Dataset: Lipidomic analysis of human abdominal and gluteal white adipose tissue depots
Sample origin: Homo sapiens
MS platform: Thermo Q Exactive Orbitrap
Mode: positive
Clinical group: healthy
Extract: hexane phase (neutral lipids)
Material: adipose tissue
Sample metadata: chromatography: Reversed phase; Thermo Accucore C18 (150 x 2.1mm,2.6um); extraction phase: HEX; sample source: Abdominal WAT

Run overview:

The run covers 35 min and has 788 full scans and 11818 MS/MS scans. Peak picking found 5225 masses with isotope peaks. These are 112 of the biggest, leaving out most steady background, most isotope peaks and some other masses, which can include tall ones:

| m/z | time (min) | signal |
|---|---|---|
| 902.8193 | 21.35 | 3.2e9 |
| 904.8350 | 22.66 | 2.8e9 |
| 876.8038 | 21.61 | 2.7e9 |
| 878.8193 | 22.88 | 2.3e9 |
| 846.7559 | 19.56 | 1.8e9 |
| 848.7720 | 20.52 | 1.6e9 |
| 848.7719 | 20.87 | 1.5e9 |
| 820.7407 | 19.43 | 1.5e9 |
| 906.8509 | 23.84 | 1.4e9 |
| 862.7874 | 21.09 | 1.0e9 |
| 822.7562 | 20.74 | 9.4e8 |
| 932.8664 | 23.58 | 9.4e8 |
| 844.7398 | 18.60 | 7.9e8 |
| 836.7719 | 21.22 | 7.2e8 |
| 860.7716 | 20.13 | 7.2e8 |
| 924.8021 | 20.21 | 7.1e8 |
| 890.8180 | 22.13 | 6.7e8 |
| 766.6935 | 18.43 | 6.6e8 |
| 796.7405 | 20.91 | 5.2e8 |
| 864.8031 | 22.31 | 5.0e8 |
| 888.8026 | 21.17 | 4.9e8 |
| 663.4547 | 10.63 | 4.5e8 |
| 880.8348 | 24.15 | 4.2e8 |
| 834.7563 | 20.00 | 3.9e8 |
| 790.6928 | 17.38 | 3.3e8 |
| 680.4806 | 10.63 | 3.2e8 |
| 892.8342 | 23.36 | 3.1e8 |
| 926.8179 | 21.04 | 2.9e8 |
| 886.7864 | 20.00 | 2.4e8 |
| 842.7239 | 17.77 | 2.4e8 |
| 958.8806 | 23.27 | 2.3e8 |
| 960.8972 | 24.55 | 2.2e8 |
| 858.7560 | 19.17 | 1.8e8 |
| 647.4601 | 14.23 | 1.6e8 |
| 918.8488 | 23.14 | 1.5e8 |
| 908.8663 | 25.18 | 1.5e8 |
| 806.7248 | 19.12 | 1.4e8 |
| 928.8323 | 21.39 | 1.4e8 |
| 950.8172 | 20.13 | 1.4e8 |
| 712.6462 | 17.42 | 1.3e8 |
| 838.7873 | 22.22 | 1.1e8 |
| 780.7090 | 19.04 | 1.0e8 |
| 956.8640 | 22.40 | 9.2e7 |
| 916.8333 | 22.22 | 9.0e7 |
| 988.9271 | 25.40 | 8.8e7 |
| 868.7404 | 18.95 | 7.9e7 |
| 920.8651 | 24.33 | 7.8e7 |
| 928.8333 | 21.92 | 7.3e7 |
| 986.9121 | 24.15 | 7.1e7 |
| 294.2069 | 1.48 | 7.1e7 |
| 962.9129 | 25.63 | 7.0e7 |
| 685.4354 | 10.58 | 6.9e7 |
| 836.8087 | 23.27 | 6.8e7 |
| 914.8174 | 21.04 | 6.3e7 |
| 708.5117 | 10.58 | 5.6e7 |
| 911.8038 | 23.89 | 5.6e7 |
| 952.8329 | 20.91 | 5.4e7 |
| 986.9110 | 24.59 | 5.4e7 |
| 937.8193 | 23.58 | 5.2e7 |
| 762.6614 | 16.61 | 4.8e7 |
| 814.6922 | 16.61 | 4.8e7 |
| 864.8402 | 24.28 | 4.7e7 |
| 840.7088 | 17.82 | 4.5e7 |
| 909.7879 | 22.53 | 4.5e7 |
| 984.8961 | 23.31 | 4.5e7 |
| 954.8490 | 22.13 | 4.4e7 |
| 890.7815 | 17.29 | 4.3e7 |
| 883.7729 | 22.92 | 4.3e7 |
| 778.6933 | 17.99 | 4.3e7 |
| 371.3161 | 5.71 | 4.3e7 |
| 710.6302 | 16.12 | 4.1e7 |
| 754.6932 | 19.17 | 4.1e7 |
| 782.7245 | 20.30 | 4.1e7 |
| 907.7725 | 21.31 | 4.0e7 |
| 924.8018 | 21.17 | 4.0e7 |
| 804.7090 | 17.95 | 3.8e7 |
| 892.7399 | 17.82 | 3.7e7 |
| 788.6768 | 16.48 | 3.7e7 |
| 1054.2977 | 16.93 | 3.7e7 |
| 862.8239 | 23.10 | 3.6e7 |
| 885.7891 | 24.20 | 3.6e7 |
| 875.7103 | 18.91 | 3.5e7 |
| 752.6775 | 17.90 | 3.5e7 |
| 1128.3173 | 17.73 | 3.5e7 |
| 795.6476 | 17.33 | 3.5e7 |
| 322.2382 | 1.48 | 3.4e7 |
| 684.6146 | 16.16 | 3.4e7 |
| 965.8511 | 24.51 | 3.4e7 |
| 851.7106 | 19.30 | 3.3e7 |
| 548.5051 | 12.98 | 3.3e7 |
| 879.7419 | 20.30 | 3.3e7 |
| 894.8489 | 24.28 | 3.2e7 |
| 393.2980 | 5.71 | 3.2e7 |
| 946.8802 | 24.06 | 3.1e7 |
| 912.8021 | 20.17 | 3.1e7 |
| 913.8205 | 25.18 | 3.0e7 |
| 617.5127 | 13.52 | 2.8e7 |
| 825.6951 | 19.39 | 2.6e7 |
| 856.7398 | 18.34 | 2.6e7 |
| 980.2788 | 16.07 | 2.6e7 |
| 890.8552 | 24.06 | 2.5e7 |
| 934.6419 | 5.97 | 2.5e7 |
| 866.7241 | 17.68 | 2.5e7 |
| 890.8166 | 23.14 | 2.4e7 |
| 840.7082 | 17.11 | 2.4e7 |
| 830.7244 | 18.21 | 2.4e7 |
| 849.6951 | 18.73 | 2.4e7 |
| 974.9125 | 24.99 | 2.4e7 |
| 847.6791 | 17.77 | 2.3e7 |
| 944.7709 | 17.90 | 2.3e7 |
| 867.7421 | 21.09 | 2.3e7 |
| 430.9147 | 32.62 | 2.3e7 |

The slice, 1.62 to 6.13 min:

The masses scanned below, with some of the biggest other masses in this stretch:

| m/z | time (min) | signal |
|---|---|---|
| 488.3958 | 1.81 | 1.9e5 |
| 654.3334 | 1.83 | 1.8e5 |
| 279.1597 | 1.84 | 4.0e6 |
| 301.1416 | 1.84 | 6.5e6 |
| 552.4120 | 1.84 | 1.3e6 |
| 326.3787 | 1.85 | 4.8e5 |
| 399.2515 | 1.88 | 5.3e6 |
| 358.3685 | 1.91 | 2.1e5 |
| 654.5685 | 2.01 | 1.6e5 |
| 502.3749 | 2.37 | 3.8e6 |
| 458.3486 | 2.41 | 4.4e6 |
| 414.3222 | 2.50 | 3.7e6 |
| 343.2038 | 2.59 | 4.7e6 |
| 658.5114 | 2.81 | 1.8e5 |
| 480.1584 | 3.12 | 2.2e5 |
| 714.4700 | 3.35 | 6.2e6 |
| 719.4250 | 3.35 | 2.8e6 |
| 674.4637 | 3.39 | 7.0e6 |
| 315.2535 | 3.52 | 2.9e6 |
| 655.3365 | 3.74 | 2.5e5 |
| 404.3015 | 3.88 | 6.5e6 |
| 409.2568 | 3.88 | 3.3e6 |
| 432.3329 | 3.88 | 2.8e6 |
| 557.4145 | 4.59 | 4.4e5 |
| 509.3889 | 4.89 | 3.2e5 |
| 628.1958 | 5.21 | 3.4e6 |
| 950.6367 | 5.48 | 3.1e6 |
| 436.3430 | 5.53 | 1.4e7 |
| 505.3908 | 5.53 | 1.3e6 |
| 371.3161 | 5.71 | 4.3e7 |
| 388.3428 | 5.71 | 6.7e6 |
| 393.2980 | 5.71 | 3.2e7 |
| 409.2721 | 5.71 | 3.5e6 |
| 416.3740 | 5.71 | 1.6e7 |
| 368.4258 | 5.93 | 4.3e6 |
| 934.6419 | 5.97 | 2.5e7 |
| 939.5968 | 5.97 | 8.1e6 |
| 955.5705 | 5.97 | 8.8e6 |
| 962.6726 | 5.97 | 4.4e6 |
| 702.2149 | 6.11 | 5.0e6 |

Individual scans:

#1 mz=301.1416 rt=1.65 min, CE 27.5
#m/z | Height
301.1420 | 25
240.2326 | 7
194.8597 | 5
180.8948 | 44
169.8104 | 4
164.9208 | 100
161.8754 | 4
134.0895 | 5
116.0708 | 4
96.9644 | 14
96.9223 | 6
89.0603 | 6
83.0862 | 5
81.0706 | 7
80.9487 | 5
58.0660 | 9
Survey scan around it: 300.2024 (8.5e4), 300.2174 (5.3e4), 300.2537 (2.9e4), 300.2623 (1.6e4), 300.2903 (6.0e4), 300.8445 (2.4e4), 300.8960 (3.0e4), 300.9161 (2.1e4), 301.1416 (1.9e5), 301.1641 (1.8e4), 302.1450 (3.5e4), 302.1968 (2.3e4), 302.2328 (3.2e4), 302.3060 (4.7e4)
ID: The ion is C16H22NaO4+. This ion alone may not settle the call. Some main peaks are unassigned, so the spectrum may be mixed.

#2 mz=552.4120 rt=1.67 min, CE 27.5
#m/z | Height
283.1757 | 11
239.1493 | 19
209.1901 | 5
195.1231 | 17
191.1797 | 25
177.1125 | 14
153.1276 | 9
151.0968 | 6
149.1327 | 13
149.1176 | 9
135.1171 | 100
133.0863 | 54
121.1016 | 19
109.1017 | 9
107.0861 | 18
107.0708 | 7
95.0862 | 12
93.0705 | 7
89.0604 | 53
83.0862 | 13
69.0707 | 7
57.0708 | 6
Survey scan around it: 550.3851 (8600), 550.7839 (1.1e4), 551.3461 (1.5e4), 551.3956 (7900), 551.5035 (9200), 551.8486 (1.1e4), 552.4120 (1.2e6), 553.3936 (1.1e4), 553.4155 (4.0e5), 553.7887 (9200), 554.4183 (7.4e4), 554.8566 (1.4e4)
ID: Best ion formula, uncertain: C28H58NO9+.
Annotated peaks:
57.0708 = C4H9+
69.0707 = C5H9+
83.0862 = C6H11+
89.0604 = C4H9O2+
93.0705 = C7H9+
95.0862 = C7H11+
107.0708 = C4H11O3+
107.0861 = C8H11+
109.1017 = C8H13+
133.0863 = C6H13O3+
151.0968 = C6H15O4+
153.1276 = C10H17O+
177.1125 = C8H17O4+
191.1797 = C14H23+
195.1231 = C8H19O5+
209.1901 = C14H25O+
239.1493 = C10H23O6+
283.1757 = C12H27O7+

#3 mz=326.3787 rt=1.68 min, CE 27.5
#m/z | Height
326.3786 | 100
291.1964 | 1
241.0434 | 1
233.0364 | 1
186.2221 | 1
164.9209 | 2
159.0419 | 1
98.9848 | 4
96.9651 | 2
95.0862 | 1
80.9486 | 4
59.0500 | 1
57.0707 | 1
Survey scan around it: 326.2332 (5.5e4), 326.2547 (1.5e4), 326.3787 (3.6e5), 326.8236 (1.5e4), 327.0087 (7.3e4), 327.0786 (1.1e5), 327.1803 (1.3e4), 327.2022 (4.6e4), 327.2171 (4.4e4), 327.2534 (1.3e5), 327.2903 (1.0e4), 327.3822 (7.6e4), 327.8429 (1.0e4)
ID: Best ion formula, uncertain: C22H48N+.

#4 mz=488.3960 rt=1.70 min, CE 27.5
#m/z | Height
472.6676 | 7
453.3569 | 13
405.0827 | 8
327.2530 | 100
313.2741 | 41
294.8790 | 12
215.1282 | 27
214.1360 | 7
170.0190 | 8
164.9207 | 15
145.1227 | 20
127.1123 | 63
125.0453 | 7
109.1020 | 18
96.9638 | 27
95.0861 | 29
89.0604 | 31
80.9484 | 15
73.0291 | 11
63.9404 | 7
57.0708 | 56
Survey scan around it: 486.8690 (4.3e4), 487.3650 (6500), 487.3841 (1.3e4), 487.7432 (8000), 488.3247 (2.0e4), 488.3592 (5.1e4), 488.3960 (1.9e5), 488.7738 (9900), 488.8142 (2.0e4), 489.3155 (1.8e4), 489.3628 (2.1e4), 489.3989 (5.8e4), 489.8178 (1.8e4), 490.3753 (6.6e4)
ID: The ion is C27H54NO6+. Likely class: Glycerolipids.
Annotated peaks:
57.0708 = C4H9+
73.0291 = C3H5O2+
95.0861 = C7H11+
109.1020 = C8H13+
125.0453 = C3H9O5+
127.1123 = C8H15O+
145.1227 = C8H17O2+
215.1282 = C11H19O4+
313.2741 = C19H37O3+ loss of C8H17NO3

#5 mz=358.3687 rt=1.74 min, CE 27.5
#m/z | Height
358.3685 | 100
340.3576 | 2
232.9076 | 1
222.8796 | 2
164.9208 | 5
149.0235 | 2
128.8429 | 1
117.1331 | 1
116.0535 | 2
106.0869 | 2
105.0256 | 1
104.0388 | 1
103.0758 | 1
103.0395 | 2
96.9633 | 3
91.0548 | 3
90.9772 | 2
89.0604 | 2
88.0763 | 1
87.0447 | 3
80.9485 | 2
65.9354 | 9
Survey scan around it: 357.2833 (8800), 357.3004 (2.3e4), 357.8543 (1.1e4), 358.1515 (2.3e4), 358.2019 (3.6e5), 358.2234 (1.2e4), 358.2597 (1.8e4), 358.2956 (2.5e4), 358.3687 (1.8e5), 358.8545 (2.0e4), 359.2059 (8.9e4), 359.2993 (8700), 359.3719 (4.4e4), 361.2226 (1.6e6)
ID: Best ion formula, uncertain: C22H48NO2+. The spectrum may be mixed.

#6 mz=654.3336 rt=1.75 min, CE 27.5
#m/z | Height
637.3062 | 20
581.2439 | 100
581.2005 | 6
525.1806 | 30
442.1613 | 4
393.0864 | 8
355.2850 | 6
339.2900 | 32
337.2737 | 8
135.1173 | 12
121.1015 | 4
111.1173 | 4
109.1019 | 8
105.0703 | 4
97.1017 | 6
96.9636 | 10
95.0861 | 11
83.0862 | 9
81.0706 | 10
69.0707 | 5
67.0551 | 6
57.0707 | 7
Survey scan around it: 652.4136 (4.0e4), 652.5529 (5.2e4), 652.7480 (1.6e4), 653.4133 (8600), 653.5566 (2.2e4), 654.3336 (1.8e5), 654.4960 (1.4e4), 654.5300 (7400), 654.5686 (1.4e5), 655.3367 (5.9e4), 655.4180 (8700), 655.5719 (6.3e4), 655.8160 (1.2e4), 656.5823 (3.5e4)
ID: Best ion formula, uncertain: C33H54NO8P2+. This spectrum alone may not be enough to confirm it.
Chance of each structure for C33H50O8P2 [M+NH4]+:
CC(C)(C)c1ccc(OP2(=O)OCC3(CO2)COP(=O)(Oc2ccc(C(C)(C)C)cc2C(C)(C)C)OC3)c(C(C)(C)C)c1, p=34%
not listed, p=66%
Annotated peaks:
57.0707 = C4H9+
67.0551 = C5H7+
69.0707 = C5H9+
81.0706 = C6H9+
83.0862 = C6H11+
95.0861 = C7H11+
97.1017 = C7H13+
109.1019 = C8H13+
111.1173 = C8H15+
339.2900 = C21H39O3+
355.2850 = C21H39O4+
581.2439 = C29H43O8P2+ loss of C4H11N
637.3062 = C33H51O8P2+ loss of NH3

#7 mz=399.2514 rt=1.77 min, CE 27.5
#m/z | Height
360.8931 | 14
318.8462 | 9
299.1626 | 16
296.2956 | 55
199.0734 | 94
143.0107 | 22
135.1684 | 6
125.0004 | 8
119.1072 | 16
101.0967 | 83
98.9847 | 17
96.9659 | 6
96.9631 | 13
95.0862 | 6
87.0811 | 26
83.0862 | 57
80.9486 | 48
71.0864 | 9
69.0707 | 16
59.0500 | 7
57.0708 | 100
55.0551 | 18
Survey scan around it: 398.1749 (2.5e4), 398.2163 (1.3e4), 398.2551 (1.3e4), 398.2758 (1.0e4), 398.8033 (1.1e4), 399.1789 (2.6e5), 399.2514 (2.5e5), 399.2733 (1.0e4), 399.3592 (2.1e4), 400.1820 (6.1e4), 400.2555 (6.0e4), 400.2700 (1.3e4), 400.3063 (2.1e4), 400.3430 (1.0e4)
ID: Likely Tri(butoxyethyl)phosphate, CCCCOCCOP(=O)(OCCOCCCC)OCCOCCCC (C18H39O7P, [M+H]+). The spectrum may be mixed.
Chance of each structure for C18H39O7P [M+H]+:
Tri(butoxyethyl)phosphate, CCCCOCCOP(=O)(OCCOCCCC)OCCOCCCC, p=82%
not listed, p=18%
Annotated peaks:
55.0551 = C4H7+
57.0708 = C4H9+ (piece *CCCC)
59.0500 = C3H7O+
69.0707 = C5H9+
71.0864 = C5H11+
83.0862 = C6H11+
87.0811 = C5H11O+ (piece *COCCCC)
95.0862 = C7H11+
98.9847 = H4O4P+
101.0967 = C6H13O+ (piece *CCOCCCC)
119.1072 = C6H15O2+ (piece *OCCOCCCC)
125.0004 = C2H6O4P+
143.0107 = C2H8O5P+
199.0734 = C6H16O5P+
299.1626 = C12H28O6P+ (piece *OP(=O)(OCCOCCCC)OCCOCCCC)

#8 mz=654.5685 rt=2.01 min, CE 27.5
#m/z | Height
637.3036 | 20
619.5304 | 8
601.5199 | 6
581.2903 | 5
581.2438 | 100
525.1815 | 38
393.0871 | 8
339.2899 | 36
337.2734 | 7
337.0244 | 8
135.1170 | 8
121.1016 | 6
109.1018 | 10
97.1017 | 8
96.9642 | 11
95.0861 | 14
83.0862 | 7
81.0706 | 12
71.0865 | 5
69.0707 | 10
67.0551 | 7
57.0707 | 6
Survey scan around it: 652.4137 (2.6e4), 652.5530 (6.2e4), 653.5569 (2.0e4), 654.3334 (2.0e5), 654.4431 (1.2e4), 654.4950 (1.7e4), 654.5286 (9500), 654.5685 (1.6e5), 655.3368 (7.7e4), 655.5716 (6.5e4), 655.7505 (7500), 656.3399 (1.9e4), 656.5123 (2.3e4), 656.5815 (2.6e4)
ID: Best ion formula, uncertain: C39H76NO6+. This spectrum alone may not be enough to confirm it. Some main peaks are unassigned, so the spectrum may be mixed. The spectrum may be mixed.

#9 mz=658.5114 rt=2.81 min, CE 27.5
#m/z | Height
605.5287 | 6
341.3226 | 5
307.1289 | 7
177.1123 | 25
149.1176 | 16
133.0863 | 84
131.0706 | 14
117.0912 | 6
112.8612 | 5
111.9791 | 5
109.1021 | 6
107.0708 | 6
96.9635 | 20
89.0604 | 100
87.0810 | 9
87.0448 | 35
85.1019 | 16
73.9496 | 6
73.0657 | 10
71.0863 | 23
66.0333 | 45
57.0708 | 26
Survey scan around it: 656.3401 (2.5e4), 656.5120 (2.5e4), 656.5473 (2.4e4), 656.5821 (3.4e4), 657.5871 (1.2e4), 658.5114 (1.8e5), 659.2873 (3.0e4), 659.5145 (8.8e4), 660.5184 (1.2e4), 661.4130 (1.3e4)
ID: The ion is C33H72NO11+. Likely class: Organooxygen compounds.
Annotated peaks:
57.0708 = C4H9+
71.0863 = C5H11+
73.0657 = C4H9O+
85.1019 = C6H13+
87.0448 = C4H7O2+
87.0810 = C5H11O+
89.0604 = C4H9O2+
107.0708 = C4H11O3+
109.1021 = C8H13+
117.0912 = C6H13O2+
131.0706 = C6H11O3+
133.0863 = C6H13O3+
177.1123 = C8H17O4+
341.3226 = C25H41+

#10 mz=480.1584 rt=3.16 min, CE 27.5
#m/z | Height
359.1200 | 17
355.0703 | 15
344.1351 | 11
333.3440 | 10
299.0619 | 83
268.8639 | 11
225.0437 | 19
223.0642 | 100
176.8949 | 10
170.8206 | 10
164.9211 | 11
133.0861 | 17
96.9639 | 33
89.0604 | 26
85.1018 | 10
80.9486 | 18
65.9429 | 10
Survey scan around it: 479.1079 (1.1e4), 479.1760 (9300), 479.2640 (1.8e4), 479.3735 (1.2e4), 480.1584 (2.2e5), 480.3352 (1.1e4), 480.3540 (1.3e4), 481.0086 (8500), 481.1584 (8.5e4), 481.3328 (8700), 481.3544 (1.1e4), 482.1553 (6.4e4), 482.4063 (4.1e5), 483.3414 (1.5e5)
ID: Likely siloxane background ion.

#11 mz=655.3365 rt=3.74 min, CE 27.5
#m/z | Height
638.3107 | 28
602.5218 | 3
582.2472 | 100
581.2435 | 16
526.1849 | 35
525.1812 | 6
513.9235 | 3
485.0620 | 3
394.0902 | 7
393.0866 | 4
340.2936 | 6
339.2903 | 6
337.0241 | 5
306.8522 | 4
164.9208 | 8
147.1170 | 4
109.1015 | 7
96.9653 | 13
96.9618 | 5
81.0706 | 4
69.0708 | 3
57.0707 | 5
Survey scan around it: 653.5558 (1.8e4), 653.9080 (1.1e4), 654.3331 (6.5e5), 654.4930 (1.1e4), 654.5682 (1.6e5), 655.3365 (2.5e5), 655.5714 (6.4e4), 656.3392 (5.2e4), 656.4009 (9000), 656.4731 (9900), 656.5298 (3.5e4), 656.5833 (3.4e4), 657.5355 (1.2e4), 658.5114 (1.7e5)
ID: Formula candidates: C37H48N2NaO7+, score 0.31; C34H47N4O9+, score 0.09. Mass differences fit NH3 to 638.3107. By mass alone: 109.1015 C8H13+, 57.0707 C4H9+.

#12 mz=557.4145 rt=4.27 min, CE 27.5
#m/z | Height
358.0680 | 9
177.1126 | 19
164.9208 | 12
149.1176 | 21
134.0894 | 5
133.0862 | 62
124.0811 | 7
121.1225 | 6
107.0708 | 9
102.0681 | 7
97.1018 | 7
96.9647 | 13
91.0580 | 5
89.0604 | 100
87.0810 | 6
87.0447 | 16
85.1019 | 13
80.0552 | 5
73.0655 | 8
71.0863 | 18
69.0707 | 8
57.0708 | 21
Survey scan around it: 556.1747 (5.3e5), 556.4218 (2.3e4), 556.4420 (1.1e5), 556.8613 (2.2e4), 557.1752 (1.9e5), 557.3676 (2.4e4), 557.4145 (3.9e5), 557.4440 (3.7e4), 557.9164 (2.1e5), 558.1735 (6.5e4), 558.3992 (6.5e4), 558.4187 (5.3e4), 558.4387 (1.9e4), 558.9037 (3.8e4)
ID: Formula candidates: C25H57N4O9+, score 0.28. By mass alone: 133.0862 C6H13O3+, 107.0708 C4H11O3+, 97.1018 C7H13+, 89.0604 C4H9O2+, 87.0810 C5H11O+, 87.0447 C4H7O2+, 85.1019 C6H13+, 73.0655 C4H9O+, 71.0863 C5H11+, 69.0707 C5H9+. Possible markers: 133.0862 (polyethylene glycol unit), 89.0604 (polyethylene glycol unit).

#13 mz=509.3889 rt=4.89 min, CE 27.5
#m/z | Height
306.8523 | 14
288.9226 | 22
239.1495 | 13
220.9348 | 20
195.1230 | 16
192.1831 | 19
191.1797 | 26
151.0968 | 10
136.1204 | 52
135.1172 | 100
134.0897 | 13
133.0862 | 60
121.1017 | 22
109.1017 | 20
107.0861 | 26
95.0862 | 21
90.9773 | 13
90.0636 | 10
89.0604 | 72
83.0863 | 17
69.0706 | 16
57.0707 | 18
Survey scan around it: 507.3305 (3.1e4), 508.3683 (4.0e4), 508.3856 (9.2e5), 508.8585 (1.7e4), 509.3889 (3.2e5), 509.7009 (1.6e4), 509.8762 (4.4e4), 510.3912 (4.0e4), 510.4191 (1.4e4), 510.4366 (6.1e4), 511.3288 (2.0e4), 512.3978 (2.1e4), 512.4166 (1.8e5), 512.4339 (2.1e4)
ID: C26H54NO8+; most likely C26H50O8 as [M+NH4]+. No structure assigned. The selected precursor is its M+1 isotope peak.

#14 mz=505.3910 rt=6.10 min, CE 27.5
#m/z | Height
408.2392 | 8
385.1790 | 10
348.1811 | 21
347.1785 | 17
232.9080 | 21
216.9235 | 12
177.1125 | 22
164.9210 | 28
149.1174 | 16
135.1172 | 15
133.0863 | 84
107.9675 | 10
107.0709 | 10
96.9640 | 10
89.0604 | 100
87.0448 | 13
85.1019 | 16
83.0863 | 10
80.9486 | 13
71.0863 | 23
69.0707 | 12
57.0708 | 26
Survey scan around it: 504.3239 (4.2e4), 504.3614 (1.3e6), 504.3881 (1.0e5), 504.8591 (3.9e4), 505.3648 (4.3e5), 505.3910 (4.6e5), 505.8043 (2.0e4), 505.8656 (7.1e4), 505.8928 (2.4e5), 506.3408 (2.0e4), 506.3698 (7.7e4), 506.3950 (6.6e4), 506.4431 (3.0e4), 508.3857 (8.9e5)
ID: By mass alone: 133.0863 C6H13O3+, 107.0709 C4H11O3+, 89.0604 C4H9O2+, 87.0448 C4H7O2+, 85.1019 C6H13+, 83.0863 C6H11+, 71.0863 C5H11+, 69.0707 C5H9+. Possible markers: 133.0863 (polyethylene glycol unit), 89.0604 (polyethylene glycol unit). The spectrum may be mixed.

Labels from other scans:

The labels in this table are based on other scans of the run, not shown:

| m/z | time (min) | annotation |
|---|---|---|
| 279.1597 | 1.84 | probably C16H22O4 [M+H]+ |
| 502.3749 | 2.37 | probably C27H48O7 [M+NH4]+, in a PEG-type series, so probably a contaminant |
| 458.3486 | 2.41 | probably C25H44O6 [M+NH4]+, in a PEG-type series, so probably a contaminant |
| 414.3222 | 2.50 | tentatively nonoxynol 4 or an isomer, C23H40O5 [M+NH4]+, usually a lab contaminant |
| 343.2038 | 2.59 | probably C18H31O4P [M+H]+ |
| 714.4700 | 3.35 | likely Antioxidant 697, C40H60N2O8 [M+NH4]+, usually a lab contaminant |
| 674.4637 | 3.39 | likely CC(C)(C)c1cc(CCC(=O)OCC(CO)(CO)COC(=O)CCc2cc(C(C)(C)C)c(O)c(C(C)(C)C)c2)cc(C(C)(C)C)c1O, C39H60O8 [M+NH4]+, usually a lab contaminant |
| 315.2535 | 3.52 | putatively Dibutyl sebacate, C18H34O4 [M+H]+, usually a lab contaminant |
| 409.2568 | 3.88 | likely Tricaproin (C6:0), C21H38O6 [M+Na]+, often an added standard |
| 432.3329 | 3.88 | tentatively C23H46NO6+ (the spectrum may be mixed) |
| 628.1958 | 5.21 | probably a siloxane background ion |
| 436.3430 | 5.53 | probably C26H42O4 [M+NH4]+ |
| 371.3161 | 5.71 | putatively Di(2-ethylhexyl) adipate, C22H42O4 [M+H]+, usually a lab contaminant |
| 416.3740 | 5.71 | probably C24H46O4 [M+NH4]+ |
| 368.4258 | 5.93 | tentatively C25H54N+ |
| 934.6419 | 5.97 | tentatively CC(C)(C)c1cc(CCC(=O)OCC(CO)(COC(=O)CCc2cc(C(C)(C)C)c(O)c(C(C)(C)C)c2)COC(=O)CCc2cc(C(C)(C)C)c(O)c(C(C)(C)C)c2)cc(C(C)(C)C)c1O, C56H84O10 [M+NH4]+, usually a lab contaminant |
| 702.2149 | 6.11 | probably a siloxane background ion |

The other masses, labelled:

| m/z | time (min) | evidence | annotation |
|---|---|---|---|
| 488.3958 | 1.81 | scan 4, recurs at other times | C27H54NO6+ (perhaps background, or a peak's tail) |
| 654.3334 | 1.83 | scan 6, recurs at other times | tentatively C33H54NO8P2+ (perhaps background, or a peak's tail) |
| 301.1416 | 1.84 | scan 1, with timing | probably [M+Na]+ of the molecule that gives 279.1597 (C16H22O4) |
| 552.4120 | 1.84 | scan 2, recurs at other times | tentatively C28H58NO9+ (perhaps background, or a peak's tail) |
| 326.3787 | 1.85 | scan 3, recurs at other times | tentatively C22H48N+ (perhaps background, or a peak's tail) |
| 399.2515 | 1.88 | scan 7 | likely Tri(butoxyethyl)phosphate, C18H39O7P [M+H]+ (the spectrum may be mixed), usually a lab contaminant |
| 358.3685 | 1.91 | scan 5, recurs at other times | tentatively C22H48NO2+ (the spectrum may be mixed) (perhaps background, or a peak's tail) |
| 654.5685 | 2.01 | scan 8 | tentatively C39H76NO6+ (the spectrum may be mixed) |
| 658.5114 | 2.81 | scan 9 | C33H72NO11+ |
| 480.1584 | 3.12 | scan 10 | probably a siloxane background ion |
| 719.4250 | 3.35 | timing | probably [M+Na]+ of the molecule that gives 714.4700 (likely Antioxidant 697), usually a lab contaminant |
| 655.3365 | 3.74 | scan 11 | unknown |
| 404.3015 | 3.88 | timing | probably [M+NH4]+ of the molecule that gives 409.2568 (likely Tricaproin (C6:0)), often an added standard |
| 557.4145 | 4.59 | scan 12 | unknown |
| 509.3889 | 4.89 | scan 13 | perhaps an isotope peak of C26H54NO8+ |
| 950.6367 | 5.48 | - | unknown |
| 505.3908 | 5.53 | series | likely an ethoxylated polymer, one of a series 44.026 Da apart in neutral mass |
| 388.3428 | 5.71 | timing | probably [M+NH4]+ of the molecule that gives 371.3161 (putatively Di(2-ethylhexyl) adipate), usually a lab contaminant |
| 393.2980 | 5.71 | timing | probably [M+Na]+ of the molecule that gives 371.3161 (putatively Di(2-ethylhexyl) adipate), usually a lab contaminant |
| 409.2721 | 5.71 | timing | probably [M+K]+ of the molecule that gives 371.3161 (putatively Di(2-ethylhexyl) adipate), usually a lab contaminant |
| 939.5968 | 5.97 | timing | probably [M+Na]+ of the molecule that gives 934.6419 (C56H84O10), usually a lab contaminant |
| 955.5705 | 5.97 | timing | probably [M+K]+ of the molecule that gives 934.6419 (C56H84O10), usually a lab contaminant |
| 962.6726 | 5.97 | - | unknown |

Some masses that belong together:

- At 1.84 min, 2 masses probably come from one molecule, C16H22O4: 279.1597 [M+H]+ and 301.1416 [M+Na]+.
- At 3.35 min, 2 masses probably come from one molecule, likely Antioxidant 697 (C40H60N2O8), usually a lab contaminant: 714.4700 [M+NH4]+ and 719.4250 [M+Na]+.
- At 3.88 min, 2 masses probably come from one molecule, likely Tricaproin (C6:0) (C21H38O6), often an added standard: 409.2568 [M+Na]+ and 404.3015 [M+NH4]+.
- At 5.71 min, 4 masses probably come from one molecule, putatively Di(2-ethylhexyl) adipate (C22H42O4), usually a lab contaminant: 371.3161 [M+H]+, 393.2980 [M+Na]+, 388.3428 [M+NH4]+ and 409.2721 [M+K]+.
- At 5.97 min, 3 masses probably come from one molecule, tentatively CC(C)(C)c1cc(CCC(=O)OCC(CO)(COC(=O)CCc2cc(C(C)(C)C)c(O)c(C(C)(C)C)c2)COC(=O)CCc2cc(C(C)(C)C)c(O)c(C(C)(C)C)c2)cc(C(C)(C)C)c1O (C56H84O10), usually a lab contaminant: 934.6419 [M+NH4]+, 939.5968 [M+Na]+ and 955.5705 [M+K]+.